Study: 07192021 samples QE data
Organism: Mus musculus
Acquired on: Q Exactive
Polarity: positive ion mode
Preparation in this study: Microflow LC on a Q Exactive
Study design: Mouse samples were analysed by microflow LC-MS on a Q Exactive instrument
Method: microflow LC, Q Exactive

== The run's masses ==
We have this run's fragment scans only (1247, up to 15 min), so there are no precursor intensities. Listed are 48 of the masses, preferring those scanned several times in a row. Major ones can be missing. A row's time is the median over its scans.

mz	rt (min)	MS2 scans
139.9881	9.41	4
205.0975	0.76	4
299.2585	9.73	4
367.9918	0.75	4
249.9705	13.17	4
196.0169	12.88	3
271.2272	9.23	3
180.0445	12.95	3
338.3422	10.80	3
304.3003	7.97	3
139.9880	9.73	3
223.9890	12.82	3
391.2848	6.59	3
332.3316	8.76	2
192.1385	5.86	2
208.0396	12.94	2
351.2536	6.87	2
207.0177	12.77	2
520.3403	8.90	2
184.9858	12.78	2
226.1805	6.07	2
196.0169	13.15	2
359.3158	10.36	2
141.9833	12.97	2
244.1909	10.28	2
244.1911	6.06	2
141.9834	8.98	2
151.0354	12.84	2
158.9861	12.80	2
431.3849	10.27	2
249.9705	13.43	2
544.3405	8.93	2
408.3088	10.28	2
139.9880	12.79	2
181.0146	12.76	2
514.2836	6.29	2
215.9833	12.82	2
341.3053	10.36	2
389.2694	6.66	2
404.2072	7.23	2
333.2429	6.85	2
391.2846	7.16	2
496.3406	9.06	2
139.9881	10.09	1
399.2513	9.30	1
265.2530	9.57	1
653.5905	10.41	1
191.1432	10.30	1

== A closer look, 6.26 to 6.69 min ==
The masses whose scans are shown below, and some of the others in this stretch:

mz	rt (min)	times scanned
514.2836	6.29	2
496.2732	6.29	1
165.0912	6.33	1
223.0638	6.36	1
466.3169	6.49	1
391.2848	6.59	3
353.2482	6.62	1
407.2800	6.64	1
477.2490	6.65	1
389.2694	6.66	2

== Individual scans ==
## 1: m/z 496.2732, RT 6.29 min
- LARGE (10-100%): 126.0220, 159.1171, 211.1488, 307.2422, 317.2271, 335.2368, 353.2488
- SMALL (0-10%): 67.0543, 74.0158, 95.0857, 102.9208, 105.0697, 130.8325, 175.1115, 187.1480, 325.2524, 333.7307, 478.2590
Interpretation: Composition C26H42NO6S+; not identified further. Class: Steroids and steroid derivatives.
Peak assignments: 67.0543 = C5H7+ | 95.0857 = C7H11+ | 105.0697 = C8H9+ | 126.0220 = C2H8NO3S+ | 159.1171 = C12H15+ | 175.1115 = C12H15O+ | 187.1480 = C14H19+ | 211.1488 = C16H19+ | 307.2422 = C23H31+ | 317.2271 = C24H29+ | 325.2524 = C23H33O+ loss of C3H9NO5S | 335.2368 = C24H31O+ | 353.2488 = C24H33O2+

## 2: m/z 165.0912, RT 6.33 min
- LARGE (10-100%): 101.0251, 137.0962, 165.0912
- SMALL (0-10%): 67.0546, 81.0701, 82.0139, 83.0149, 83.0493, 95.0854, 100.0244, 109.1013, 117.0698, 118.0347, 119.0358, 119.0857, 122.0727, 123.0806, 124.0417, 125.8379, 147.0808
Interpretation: Composition C10H13O2+; not identified further.
Peak assignments: 67.0546 = C5H7+ loss of C5H6O2 | 81.0701 = C6H9+ loss of C4H4O2 | 83.0493 = C5H7O+ loss of C5H6O | 95.0854 = C7H11+ loss of C3H2O2 | 109.1013 = C8H13+ loss of C2O2 | 119.0857 = C9H11+ loss of CH2O2 | 123.0806 = C8H11O+ loss of C2H2O | 137.0962 = C9H13O+ loss of CO | 147.0808 = C10H11O+ loss of H2O | 165.0912 = precursor
Chance of each structure for C10H12O2 [M+H]+: Duroquinone, CC1=C(C)C(=O)C(C)=C(C)C1=O (49%) | other (51%)

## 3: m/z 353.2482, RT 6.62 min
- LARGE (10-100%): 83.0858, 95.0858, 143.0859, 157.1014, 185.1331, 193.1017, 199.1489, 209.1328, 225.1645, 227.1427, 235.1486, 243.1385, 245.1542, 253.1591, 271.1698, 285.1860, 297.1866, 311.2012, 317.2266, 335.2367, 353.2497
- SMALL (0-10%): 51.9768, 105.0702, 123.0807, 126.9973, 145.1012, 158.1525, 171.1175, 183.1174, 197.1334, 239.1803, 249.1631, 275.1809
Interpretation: Composition C24H33O2+; not identified further. Class: Steroids and steroid derivatives.
Peak assignments: 83.0858 = C6H11+ | 95.0858 = C7H11+ | 105.0702 = C8H9+ | 123.0807 = C8H11O+ | 143.0859 = C11H11+ | 145.1012 = C11H13+ | 157.1014 = C12H13+ loss of C12H20O2 | 171.1175 = C13H15+ loss of C11H18O2 | 183.1174 = C14H15+ loss of C10H18O2 | 185.1331 = C14H17+ loss of C10H16O2 | 193.1017 = C15H13+ loss of C9H20O2 | 197.1334 = C15H17+ loss of C9H16O2 | 199.1489 = C15H19+ loss of C9H14O2 | 209.1328 = C16H17+ loss of C8H16O2 | 225.1645 = C17H21+ loss of C7H12O2 | 227.1427 = C16H19O+ loss of C8H14O | 235.1486 = C18H19+ loss of C6H14O2 | 239.1803 = C18H23+ loss of C6H10O2 | 243.1385 = C16H19O2+ loss of C8H14 | 245.1542 = C16H21O2+ loss of C8H12 | 253.1591 = C18H21O+ loss of C6H12O | 271.1698 = C18H23O2+ loss of C6H10 | 285.1860 = C19H25O2+ loss of C5H8 | 311.2012 = C21H27O2+ loss of C3H6 | 317.2266 = C24H29+ loss of 2 H2O | 335.2367 = C24H31O+ loss of H2O | 353.2497 = precursor

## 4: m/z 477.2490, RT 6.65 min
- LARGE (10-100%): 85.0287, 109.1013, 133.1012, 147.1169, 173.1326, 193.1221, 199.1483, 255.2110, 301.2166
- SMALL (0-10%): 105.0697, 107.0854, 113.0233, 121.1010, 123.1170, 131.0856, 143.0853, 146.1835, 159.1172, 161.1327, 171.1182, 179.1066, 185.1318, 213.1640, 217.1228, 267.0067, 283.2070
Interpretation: Composition C26H37O8+; not identified further.
Peak assignments: 85.0287 = C4H5O2+ | 107.0854 = C8H11+ | 109.1013 = C8H13+ | 121.1010 = C9H13+ | 123.1170 = C9H15+ | 131.0856 = C10H11+ | 133.1012 = C10H13+ | 147.1169 = C11H15+ | 159.1172 = C12H15+ | 161.1327 = C12H17+ | 173.1326 = C13H17+ | 179.1066 = C11H15O2+ | 185.1318 = C14H17+ | 193.1221 = C12H17O2+ | 199.1483 = C15H19+ | 213.1640 = C16H21+ | 255.2110 = C19H27+ | 283.2070 = C20H27O+ loss of C6H10O7 | 301.2166 = C20H29O2+ loss of C6H8O6

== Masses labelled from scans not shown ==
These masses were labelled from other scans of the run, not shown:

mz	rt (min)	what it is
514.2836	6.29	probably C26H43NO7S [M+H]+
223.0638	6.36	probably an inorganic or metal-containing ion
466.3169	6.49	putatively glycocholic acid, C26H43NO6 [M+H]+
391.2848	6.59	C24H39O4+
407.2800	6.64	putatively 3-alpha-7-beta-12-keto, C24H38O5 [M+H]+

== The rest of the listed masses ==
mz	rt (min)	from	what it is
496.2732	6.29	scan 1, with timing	probably [M+H-H2O]+ of the molecule that gives 514.2836 (C26H43NO7S)
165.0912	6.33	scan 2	C10H13O2+
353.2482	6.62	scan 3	C24H33O2+
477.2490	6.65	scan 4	C26H37O8+
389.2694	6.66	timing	probably [M+H-H2O]+ of the molecule that gives 407.2800 (putatively 3-alpha-7-beta-12-keto)

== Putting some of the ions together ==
- At 6.29 min, 2 masses probably come from one molecule, C26H43NO7S: 514.2836 [M+H]+ and 496.2732 [M+H-H2O]+.
- At 6.64 min, 2 masses probably come from one molecule, putatively 3-alpha-7-beta-12-keto (C24H38O5): 407.2800 [M+H]+ and 389.2694 [M+H-H2O]+.